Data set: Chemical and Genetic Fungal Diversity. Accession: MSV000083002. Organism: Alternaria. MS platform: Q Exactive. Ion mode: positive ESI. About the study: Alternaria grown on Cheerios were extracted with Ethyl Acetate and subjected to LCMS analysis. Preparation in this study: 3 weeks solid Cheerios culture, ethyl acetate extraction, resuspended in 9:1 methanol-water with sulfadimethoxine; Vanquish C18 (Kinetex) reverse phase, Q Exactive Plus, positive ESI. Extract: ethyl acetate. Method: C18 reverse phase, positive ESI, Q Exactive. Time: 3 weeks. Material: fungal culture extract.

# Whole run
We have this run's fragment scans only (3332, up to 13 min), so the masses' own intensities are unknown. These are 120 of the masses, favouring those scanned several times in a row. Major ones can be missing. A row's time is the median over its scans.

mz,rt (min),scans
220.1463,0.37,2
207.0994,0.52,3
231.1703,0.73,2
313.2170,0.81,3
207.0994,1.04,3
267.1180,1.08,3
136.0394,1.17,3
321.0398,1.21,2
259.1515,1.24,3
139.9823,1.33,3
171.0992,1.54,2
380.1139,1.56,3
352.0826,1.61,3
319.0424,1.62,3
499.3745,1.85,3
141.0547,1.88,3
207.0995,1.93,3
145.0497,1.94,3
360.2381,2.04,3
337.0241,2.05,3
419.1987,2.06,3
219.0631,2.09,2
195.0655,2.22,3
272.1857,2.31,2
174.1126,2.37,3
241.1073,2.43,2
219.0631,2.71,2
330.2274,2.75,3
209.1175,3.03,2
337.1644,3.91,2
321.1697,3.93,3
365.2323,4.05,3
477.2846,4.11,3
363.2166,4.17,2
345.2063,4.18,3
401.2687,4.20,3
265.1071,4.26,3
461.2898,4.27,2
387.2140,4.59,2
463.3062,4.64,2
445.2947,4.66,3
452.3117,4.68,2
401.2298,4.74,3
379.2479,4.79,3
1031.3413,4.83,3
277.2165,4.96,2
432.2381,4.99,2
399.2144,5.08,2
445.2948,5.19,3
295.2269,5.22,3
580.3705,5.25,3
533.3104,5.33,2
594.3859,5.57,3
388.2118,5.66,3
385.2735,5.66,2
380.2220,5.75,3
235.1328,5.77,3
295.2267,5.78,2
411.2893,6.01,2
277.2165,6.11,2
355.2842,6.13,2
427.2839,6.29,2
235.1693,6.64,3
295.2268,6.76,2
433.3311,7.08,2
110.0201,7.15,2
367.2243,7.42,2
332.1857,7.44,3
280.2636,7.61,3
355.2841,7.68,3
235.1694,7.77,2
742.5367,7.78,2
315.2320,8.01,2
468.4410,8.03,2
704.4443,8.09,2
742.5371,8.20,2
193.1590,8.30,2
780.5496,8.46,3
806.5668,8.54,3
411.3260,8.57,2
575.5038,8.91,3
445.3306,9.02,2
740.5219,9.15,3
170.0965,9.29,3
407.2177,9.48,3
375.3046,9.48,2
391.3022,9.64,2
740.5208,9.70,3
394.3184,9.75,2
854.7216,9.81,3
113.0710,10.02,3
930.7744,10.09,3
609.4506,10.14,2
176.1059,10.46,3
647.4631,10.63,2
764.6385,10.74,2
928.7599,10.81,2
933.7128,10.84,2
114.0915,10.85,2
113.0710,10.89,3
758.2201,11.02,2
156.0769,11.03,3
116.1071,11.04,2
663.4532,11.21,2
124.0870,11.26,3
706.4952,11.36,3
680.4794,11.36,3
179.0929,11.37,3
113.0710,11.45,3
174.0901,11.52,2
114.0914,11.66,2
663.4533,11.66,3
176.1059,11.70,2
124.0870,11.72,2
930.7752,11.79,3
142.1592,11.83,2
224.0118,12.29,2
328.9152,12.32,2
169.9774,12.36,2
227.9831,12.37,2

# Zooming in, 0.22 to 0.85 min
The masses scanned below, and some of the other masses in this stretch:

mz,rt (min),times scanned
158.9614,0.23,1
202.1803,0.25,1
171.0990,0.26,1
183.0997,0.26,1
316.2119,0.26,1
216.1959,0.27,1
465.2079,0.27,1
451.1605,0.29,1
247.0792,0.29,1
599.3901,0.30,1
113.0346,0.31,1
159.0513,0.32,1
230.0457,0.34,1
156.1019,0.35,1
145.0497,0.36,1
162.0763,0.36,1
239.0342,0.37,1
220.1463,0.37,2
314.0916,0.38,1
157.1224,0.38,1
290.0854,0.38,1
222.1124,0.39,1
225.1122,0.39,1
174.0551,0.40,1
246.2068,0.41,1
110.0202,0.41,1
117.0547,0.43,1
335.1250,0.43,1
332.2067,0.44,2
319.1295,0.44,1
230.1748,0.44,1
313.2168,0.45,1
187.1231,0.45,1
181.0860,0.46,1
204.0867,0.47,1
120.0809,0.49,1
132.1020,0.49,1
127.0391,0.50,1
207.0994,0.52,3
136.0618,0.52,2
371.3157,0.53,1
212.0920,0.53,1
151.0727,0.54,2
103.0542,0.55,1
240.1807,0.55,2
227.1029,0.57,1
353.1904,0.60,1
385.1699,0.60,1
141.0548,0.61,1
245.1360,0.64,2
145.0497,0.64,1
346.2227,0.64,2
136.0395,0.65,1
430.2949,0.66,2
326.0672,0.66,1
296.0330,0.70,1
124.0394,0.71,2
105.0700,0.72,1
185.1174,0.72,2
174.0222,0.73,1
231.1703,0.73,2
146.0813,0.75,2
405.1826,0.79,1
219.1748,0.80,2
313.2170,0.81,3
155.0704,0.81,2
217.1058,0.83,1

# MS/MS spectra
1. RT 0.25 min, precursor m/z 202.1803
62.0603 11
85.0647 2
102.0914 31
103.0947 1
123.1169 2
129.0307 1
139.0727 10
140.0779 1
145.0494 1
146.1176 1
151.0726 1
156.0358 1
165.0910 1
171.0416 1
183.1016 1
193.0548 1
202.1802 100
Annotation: Likely 4-Hydroxy-1-(2-hydroxyethyl)-2,2,6,6-tetramethylpiperidine, CC1(C)CC(O)CC(C)(C)N1CCO (C11H23NO2, [M+H]+). Confidence 0.76. Likely class: Piperidines.
Chance of each structure for C11H23NO2 [M+H]+:
  4-Hydroxy-1-(2-hydroxyethyl)-2,2,6,6-tetramethylpiperidine, CC1(C)CC(O)CC(C)(C)N1CCO: 0.76
  1-(2-hydroxyethyl)-2,2,5,6-tetramethylpiperidin-4-ol, CC1C(O)CC(C)(C)N(CCO)C1C: 0.04
  1-(2-hydroxyethyl)-2,2,5,5-tetramethylpiperidin-4-ol, CC1(C)CN(CCO)C(C)(C)CC1O: 0.04
  not listed: 0.16
Annotated peaks:
  62.0603 C2H8NO+
  85.0647 C5H9O+
  102.0914 C5H12NO+
  123.1169 C9H15+
  146.1176 C7H16NO2+
  202.1802 C11H24NO2+ (precursor)

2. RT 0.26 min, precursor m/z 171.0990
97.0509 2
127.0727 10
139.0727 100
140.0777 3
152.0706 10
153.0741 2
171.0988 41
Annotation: Likely 2-N-(methoxymethyl)-1,3,5-triazine-2,4,6-triamine, COCNc1nc(N)nc(N)n1 (C5H10N6O, [M+H]+). Confidence 0.73. Likely class: Triazines.
Chance of each structure for C5H10N6O [M+H]+:
  2-N-(methoxymethyl)-1,3,5-triazine-2,4,6-triamine, COCNc1nc(N)nc(N)n1: 0.73
  not listed: 0.27

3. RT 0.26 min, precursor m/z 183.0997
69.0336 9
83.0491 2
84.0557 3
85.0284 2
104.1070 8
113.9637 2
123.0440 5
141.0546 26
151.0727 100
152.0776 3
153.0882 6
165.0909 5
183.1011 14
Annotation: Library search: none. No formula scored well. Precursor loses CH4O to 151.0727. Low-mass fragments fit 141.0546 C7H9O3+, 104.1070 C5H14NO+, 69.0336 C4H5O+.

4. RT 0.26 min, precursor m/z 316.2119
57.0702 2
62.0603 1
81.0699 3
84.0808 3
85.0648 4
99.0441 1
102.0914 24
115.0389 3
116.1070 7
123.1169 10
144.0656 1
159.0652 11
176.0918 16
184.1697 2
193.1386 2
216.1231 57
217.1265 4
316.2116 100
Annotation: Tentatively COC(=O)CCC(=O)OCCN1C(C)(C)CC(O)CC1(C)C (C16H29NO5, [M+H]+). Confidence 0.64.
Chance of each structure for C16H29NO5 [M+H]+:
  COC(=O)CCC(=O)OCCN1C(C)(C)CC(O)CC1(C)C: 0.64
  C=C(CC(=O)OC)OOCCN1C(C)(C)CC(O)CC1(C)C: 0.06
  COC(=O)CCC(=O)OCCN1C(C)(C)CCC(O)C1(C)C: 0.03
  not listed: 0.27
Annotated peaks:
  81.0699 C6H9+
  84.0808 C5H10N+
  85.0648 C5H9O+
  102.0914 C5H12NO+
  115.0389 C5H7O3+
  116.1070 C6H14NO+
  123.1169 C9H15+
  159.0652 C7H11O4+
  176.0918 C7H14NO4+
  216.1231 C10H18NO4+
  316.2116 C16H30NO5+ (precursor)

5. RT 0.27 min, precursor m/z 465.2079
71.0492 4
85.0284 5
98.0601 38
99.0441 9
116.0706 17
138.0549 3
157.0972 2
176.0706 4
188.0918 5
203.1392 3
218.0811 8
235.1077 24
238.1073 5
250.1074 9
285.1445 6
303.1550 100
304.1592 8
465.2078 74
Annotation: Tentatively COC1=C(NC(CCC(N)=O)COC2OC(CO)C(O)C(O)C2O)CC(O)(CO)CC1=O or a related isomer (C19H32N2O11, [M+H]+). Confidence 0.52.
Chance of each structure for C19H32N2O11 [M+H]+:
  COC1=C(NC(CCC(N)=O)COC2OC(CO)C(O)C(O)C2O)CC(O)(CO)CC1=O: 0.26
  COC1=C(NC(CCC(N)=O)COC2C(CO)OC(O)C(O)C2O)CC(O)(CO)CC1=O: 0.13
  not listed: 0.61
Annotated peaks:
  85.0284 C4H5O2+
  98.0601 C5H8NO+
  99.0441 C5H7O2+
  116.0706 C5H10NO2+
  176.0706 C10H10NO2+
  188.0918 C8H14NO4+
  218.0811 C12H12NO3+
  235.1077 C12H15N2O3+
  238.1073 C12H16NO4+
  250.1074 C13H16NO4+
  285.1445 C13H21N2O5+
  303.1550 C13H23N2O6+
  465.2078 C19H33N2O11+ (precursor)

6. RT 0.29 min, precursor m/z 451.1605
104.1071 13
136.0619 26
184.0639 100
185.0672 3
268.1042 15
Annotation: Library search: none. No formula scored well. Low-mass fragments fit 136.0619 C5H6N5+, 104.1071 C5H14NO+. Possible markers: 136.0619 (protonated adenine).

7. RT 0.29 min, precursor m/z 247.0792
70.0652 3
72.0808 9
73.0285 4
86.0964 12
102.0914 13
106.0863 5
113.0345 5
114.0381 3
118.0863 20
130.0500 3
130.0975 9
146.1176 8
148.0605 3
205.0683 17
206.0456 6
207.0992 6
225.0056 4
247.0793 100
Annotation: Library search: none. No formula scored well. Precursor loses C2H2O to 205.0683. Low-mass fragments fit 130.0500 C5H8NO3+, 113.0345 C4H5N2O2+, 73.0285 C3H5O2+, 72.0808 C4H10N+, 70.0652 C4H8N+. Possible markers: 70.0652 (proline immonium).

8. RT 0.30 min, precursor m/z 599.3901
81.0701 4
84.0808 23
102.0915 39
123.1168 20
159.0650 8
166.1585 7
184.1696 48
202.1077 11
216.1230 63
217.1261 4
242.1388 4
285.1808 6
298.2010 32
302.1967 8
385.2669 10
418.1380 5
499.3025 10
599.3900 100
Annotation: Best ion formula, uncertain: C31H55N2O9+. Confidence 0.67.
Annotated peaks:
  81.0701 C6H9+
  84.0808 C5H10N+
  102.0915 C5H12NO+
  123.1168 C9H15+
  159.0650 C7H11O4+
  166.1585 C11H20N+
  184.1696 C11H22NO+
  202.1077 C9H16NO4+
  216.1230 C10H18NO4+
  242.1388 C12H20NO4+
  285.1808 C14H25N2O4+
  298.2010 C16H28NO4+
  302.1967 C15H28NO5+
  499.3025 C25H43N2O8+
  599.3900 C31H55N2O9+ (precursor)

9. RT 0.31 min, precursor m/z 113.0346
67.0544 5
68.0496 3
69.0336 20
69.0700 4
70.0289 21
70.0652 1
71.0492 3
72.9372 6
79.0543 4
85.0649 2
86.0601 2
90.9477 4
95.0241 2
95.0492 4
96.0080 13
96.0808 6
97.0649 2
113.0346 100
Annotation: C4H5N2O2+; most likely C4H4N2O2 as [M+H]+. No structure assigned.

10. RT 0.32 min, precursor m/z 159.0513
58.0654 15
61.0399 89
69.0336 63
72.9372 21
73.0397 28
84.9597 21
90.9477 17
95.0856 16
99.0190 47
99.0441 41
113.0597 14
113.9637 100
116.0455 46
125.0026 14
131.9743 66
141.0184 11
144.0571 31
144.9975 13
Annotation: C4H7N4O3+; most likely C4H6N4O3 as [M+H]+. No structure assigned.

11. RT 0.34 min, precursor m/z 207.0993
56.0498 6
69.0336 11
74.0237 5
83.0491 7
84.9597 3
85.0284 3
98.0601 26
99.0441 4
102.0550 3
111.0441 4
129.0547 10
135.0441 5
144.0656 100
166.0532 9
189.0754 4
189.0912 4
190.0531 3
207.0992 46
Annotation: Best ion formula, uncertain: C10H16NaO3+. This ion alone may not settle the call. Much of the strong signal is not assigned to this ion.

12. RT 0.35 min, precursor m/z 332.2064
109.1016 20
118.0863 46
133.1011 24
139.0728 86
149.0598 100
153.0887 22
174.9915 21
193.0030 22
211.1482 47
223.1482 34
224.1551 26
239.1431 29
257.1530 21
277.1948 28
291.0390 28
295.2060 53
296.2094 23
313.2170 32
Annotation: Best ion formula, uncertain: C16H30NO6+. This scan alone may not settle the call.

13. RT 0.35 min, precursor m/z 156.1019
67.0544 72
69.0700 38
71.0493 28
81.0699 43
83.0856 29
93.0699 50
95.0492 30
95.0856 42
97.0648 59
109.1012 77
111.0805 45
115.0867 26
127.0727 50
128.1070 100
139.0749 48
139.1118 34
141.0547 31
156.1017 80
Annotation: The ion is C8H14NO2+. Confidence 1.00.
Chance of each structure for C8H13NO2 [M+H]+:
  Bemegride, CCC1(C)CC(=O)NC(=O)C1: 0.23
  not listed: 0.77
Annotated peaks:
  67.0544 C5H7+
  69.0700 C5H9+
  71.0493 C4H7O+
  81.0699 C6H9+
  83.0856 C6H11+
  93.0699 C7H9+
  95.0492 C6H7O+
  95.0856 C7H11+
  97.0648 C6H9O+
  111.0805 C7H11O+
  128.1070 C7H14NO+
  139.0749 C8H11O2+
  156.1017 C8H14NO2+ (precursor)

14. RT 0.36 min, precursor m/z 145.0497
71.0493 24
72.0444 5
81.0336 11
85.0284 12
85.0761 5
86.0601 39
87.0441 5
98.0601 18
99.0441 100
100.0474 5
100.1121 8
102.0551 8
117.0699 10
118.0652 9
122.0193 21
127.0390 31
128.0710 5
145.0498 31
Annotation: The ion is C6H9O4+. Confidence 1.00.
Annotated peaks:
  71.0493 C4H7O+
  81.0336 C5H5O+
  85.0284 C4H5O2+
  87.0441 C4H7O2+
  99.0441 C5H7O2+
  127.0390 C6H7O3+
  145.0498 C6H9O4+ (precursor)

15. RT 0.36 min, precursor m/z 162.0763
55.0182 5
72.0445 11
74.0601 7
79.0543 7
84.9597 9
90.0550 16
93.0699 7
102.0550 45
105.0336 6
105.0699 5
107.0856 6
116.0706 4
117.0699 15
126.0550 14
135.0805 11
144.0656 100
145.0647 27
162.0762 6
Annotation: C6H12NO4+; most likely C6H11NO4 as [M+H]+. No structure assigned. Confidence 0.91.
Annotated peaks:
  55.0182 C3H3O+
  72.0445 C3H6NO+
  74.0601 C3H8NO+
  90.0550 C3H8NO2+
  102.0550 C4H8NO2+
  116.0706 C5H10NO2+
  126.0550 C6H8NO2+
  144.0656 C6H10NO3+
  162.0762 C6H12NO4+ (precursor)

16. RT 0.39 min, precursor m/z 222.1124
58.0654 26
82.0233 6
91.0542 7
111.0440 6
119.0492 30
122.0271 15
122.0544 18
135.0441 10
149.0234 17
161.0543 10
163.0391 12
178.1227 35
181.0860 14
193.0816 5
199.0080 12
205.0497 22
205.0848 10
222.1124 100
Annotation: The ion is C12H16NO3+. Confidence 0.98.
Annotated peaks:
  58.0654 C3H8N+
  91.0542 C7H7+
  111.0440 C6H7O2+
  119.0492 C8H7O+
  135.0441 C8H7O2+
  149.0234 C8H5O3+
  163.0391 C9H7O3+
  178.1227 C11H16NO+
  181.0860 C10H13O3+
  222.1124 C12H16NO3+ (precursor)

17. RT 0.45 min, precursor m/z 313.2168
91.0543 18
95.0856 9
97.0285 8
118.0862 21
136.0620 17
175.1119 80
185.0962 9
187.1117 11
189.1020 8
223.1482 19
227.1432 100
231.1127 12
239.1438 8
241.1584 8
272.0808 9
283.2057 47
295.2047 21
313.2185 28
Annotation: The ion is C21H29O2+. Confidence 1.00.
Annotated peaks:
  91.0543 C7H7+
  95.0856 C7H11+
  97.0285 C5H5O2+
  175.1119 C12H15O+
  185.0962 C13H13O+
  187.1117 C13H15O+
  223.1482 C17H19+
  227.1432 C16H19O+
  239.1438 C17H19O+
  241.1584 C17H21O+
  283.2057 C20H27O+
  313.2185 C21H29O2+ (precursor)

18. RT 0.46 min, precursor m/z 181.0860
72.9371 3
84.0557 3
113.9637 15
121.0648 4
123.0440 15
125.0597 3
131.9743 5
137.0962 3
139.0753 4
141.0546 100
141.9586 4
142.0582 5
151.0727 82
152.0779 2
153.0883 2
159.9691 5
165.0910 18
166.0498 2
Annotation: The ion is C10H13O3+. Confidence 0.95.
Annotated peaks:
  123.0440 C7H7O2+
  141.0546 C7H9O3+

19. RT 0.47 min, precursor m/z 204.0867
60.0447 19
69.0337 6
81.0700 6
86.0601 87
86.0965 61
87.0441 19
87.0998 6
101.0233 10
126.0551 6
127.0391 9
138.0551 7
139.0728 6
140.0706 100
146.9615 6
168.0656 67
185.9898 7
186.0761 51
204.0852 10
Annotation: C8H14NO5+; most likely C8H13NO5 as [M+H]+. No structure assigned. Confidence 0.99.
Chance of each structure for C8H13NO5 [M+H]+:
  4-(3-carboxypropylamino)-4-oxobutanoic acid, O=C(O)CCCNC(=O)CCC(=O)O (in silico): 0.18
  not listed: 0.82
Annotated peaks:
  60.0447 C2H6NO+
  69.0337 C4H5O+
  81.0700 C6H9+
  86.0601 C4H8NO+
  86.0965 C5H12N+
  87.0441 C4H7O2+
  101.0233 C4H5O3+
  126.0551 C6H8NO2+
  127.0391 C6H7O3+
  138.0551 C7H8NO2+
  140.0706 C7H10NO2+
  168.0656 C8H10NO3+
  186.0761 C8H12NO4+
  204.0852 C8H14NO5+ (precursor)

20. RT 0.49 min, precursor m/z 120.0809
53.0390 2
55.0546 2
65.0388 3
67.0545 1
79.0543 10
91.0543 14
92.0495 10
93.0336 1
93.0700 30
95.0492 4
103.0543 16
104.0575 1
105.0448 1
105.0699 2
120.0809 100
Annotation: The ion is C8H10N+. Confidence 1.00.
Annotated peaks:
  53.0390 C4H5+
  55.0546 C4H7+
  65.0388 C5H5+
  79.0543 C6H7+
  91.0543 C7H7+
  92.0495 C6H6N+
  93.0700 C7H9+
  103.0543 C8H7+
  120.0809 C8H10N+ (precursor)

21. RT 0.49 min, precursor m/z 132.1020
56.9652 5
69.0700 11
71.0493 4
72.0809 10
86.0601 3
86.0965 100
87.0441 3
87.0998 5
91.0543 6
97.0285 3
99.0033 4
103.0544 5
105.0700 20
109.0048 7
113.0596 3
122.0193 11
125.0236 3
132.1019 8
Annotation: C6H14NO2+; most likely C6H13NO2 as [M+H]+. No structure assigned. Confidence 0.97.
Chance of each structure for C6H13NO2 [M+H]+:
  Leucine, CC(C)CC(N)C(=O)O: 0.15
  Isoleucine, CCC(C)C(N)C(=O)O: 0.04
  Norleucine, CCCCC(N)C(=O)O: 0.04
  not listed: 0.77
Annotated peaks:
  69.0700 C5H9+
  72.0809 C4H10N+
  86.0965 C5H12N+
  132.1019 C6H14NO2+ (precursor)

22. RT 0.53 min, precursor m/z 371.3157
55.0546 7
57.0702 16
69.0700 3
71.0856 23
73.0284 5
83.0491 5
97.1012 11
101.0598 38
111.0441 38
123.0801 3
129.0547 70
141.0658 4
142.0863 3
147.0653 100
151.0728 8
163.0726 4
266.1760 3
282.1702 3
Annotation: Formula C22H42O4, ion [M+H]+. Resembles Di(2-ethylhexyl) adipate (CCCCC(CC)COC(=O)CCCCC(=O)OCC(CC)CCCC) but not peak for peak; possibly an isomer.
Annotated peaks:
  55.0546 C4H7+
  57.0702 C4H9+
  69.0700 C5H9+
  71.0856 C5H11+
  101.0598 C5H9O2+
  111.0441 C6H7O2+
  129.0547 C6H9O3+
  147.0653 C6H11O4+

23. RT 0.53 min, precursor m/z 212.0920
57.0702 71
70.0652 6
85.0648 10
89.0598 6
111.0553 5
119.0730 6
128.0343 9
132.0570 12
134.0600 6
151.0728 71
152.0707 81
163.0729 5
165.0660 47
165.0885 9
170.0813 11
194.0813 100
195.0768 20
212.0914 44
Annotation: The ion is C10H14NO4+. Confidence 0.99.
Annotated peaks:
  57.0702 C4H9+
  70.0652 C4H8N+
  85.0648 C5H9O+
  89.0598 C4H9O2+
  128.0343 C5H6NO3+
  132.0570 C9H8O+•
  134.0600 C8H8NO+
  152.0707 C8H10NO2+
  170.0813 C8H12NO3+
  194.0813 C10H12NO3+
  212.0914 C10H14NO4+ (precursor)

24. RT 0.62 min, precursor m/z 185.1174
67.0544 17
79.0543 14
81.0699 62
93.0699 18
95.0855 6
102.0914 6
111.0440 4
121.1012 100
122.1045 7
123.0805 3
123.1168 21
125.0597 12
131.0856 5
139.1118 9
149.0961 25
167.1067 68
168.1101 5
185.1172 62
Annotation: C10H17O3+; most likely C10H16O3 as [M+H]+. No structure assigned. Confidence 0.94.
Annotated peaks:
  67.0544 C5H7+
  79.0543 C6H7+
  81.0699 C6H9+
  93.0699 C7H9+
  95.0855 C7H11+
  111.0440 C6H7O2+
  123.1168 C9H15+
  125.0597 C7H9O2+
  131.0856 C10H11+
  139.1118 C9H15O+
  149.0961 C10H13O+
  167.1067 C10H15O2+
  185.1172 C10H17O3+ (precursor)

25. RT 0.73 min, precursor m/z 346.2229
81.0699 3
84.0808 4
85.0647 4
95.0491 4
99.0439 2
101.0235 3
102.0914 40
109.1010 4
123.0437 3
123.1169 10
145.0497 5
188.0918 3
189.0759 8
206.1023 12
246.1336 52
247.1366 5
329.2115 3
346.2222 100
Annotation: C17H32NO6+; most likely C17H31NO6 as [M+H]+. No structure assigned. Confidence 0.99.
Chance of each structure for C17H31NO6 [M+H]+:
  CC1(C)CC(O)CC(C)(C)N1CCOC(=O)CCC(=O)OCCO (in silico): 0.16
  COC(=O)CC(OCCN1C(C)(C)CC(O)CC1(C)C)C(=O)OC: 0.03
  not listed: 0.81
Annotated peaks:
  81.0699 C6H9+
  84.0808 C5H10N+
  85.0647 C5H9O+
  95.0491 C6H7O+
  99.0439 C5H7O2+
  101.0235 C4H5O3+
  102.0914 C5H12NO+
  109.1010 C8H13+
  123.0437 C7H7O2+
  123.1169 C9H15+
  145.0497 C6H9O4+
  188.0918 C8H14NO4+
  189.0759 C8H13O5+
  206.1023 C8H16NO5+
  246.1336 C11H20NO5+
  346.2222 C17H32NO6+ (precursor)

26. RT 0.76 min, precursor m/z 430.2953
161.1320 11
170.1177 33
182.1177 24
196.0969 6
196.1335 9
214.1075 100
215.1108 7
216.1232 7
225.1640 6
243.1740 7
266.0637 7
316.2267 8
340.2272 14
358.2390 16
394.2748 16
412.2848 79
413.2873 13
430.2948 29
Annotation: [M+H]+ of C26H39NO4; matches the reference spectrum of CCC(C)c1c(O)c(C(=O)C2C3C(C)CC(C)CC3C=CC2C2(C)OC2C)c(O)n1C.
Annotated peaks:
  161.1320 C12H17+
  170.1177 C9H16NO2+ (piece *c1c(O)c(C(C)CC)n(C)c1O)
  182.1177 C10H16NO2+
  196.0969 C10H14NO3+ (piece *C(=O)c1c(O)c(C(C)CC)n(C)c1O)
  196.1335 C11H18NO2+
  214.1075 C10H16NO4+
  225.1640 C17H21+
  243.1740 C17H23O+
  316.2267 C20H30NO2+
  340.2272 C22H30NO2+
  358.2390 C22H32NO3+ (piece *C1C=CC2CC(C)CC(C)C2C1C(=O)c1c(O)c(C(C)CC)n(C)c1O)
  394.2748 C26H36NO2+
  412.2848 C26H38NO3+
  430.2948 C26H40NO4+ (precursor)

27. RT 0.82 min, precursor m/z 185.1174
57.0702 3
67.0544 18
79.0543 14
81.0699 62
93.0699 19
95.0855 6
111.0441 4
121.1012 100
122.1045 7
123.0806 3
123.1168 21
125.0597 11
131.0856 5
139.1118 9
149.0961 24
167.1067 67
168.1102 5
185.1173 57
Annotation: C10H17O3+; most likely C10H16O3 as [M+H]+. No structure assigned. Confidence 0.94.
Annotated peaks:
  67.0544 C5H7+
  79.0543 C6H7+
  81.0699 C6H9+
  93.0699 C7H9+
  95.0855 C7H11+
  123.1168 C9H15+
  125.0597 C7H9O2+
  131.0856 C10H11+
  139.1118 C9H15O+
  149.0961 C10H13O+
  167.1067 C10H15O2+
  185.1173 C10H17O3+ (precursor)

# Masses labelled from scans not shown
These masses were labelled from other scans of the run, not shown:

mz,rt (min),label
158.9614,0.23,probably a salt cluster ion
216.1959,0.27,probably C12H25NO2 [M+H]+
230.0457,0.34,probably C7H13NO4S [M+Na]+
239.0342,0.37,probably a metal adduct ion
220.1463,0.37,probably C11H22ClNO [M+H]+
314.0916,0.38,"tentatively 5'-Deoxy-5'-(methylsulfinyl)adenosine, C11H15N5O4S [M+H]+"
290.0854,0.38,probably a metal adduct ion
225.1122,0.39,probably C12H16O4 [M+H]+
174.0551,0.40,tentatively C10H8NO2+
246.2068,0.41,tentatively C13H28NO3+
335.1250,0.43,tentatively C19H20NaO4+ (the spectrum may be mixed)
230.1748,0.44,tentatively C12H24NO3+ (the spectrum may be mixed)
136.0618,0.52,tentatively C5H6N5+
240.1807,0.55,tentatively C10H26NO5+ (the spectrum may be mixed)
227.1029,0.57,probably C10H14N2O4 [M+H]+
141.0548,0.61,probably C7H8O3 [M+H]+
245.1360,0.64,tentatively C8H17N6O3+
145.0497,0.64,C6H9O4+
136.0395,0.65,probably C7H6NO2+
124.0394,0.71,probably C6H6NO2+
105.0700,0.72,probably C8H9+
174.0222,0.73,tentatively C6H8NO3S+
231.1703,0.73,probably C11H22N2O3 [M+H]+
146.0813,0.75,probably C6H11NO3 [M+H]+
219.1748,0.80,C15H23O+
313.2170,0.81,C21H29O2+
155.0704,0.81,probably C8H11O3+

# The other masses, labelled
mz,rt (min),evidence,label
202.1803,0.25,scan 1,"likely 4-Hydroxy-1-(2-hydroxyethyl)-2,2,6,6-tetramethylpiperidine, C11H23NO2 [M+H]+, usually a lab contaminant"
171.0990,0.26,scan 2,"likely 2-N-(methoxymethyl)-1,3,5-triazine-2,4,6-triamine, C5H10N6O [M+H]+"
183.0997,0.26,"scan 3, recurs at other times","unlabelled (perhaps background, or a peak's tail)"
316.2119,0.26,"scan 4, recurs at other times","tentatively COC(=O)CCC(=O)OCCN1C(C)(C)CC(O)CC1(C)C, C16H29NO5 [M+H]+, usually a lab contaminant (perhaps background, or a peak's tail)"
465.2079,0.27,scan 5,"tentatively COC1=C(NC(CCC(N)=O)COC2OC(CO)C(O)C(O)C2O)CC(O)(CO)CC1=O or an isomer, C19H32N2O11 [M+H]+"
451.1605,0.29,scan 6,unlabelled
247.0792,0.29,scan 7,unlabelled
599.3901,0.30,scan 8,tentatively C31H55N2O9+
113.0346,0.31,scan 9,probably C4H4N2O2 [M+H]+
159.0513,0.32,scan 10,probably C4H6N4O3 [M+H]+
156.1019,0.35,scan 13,C8H14NO2+
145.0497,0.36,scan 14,C6H9O4+
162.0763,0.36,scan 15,probably C6H11NO4 [M+H]+
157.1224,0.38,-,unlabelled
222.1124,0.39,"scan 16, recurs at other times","C12H16NO3+ (perhaps background, or a peak's tail)"
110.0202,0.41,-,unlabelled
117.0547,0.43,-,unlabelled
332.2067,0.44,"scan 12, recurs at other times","tentatively C16H30NO6+ (perhaps background, or a peak's tail)"
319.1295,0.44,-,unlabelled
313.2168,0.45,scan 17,C21H29O2+
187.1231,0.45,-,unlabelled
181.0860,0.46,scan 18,C10H13O3+
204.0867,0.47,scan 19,probably C8H13NO5 [M+H]+
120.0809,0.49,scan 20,C8H10N+
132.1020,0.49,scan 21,probably C6H13NO2 [M+H]+
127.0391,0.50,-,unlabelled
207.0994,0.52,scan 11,tentatively C10H16NaO3+ (the spectrum may be mixed)
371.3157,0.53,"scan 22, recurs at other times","tentatively Di(2-ethylhexyl) adipate or an isomer, C22H42O4 [M+H]+, usually a lab contaminant (perhaps background, or a peak's tail)"
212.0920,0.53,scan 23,C10H14NO4+
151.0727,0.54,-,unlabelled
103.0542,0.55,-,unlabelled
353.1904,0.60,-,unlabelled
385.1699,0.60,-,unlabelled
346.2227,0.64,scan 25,probably C17H31NO6 [M+H]+
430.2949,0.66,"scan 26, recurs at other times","putatively CCC(C)c1c(O)c(C(=O)C2C3C(C)CC(C)CC3C=CC2C2(C)OC2C)c(O)n1C, C26H39NO4 [M+H]+ (perhaps background, or a peak's tail)"
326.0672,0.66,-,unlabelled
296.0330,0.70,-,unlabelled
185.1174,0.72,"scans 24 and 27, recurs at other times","probably C10H16O3 [M+H]+ (perhaps background, or a peak's tail)"
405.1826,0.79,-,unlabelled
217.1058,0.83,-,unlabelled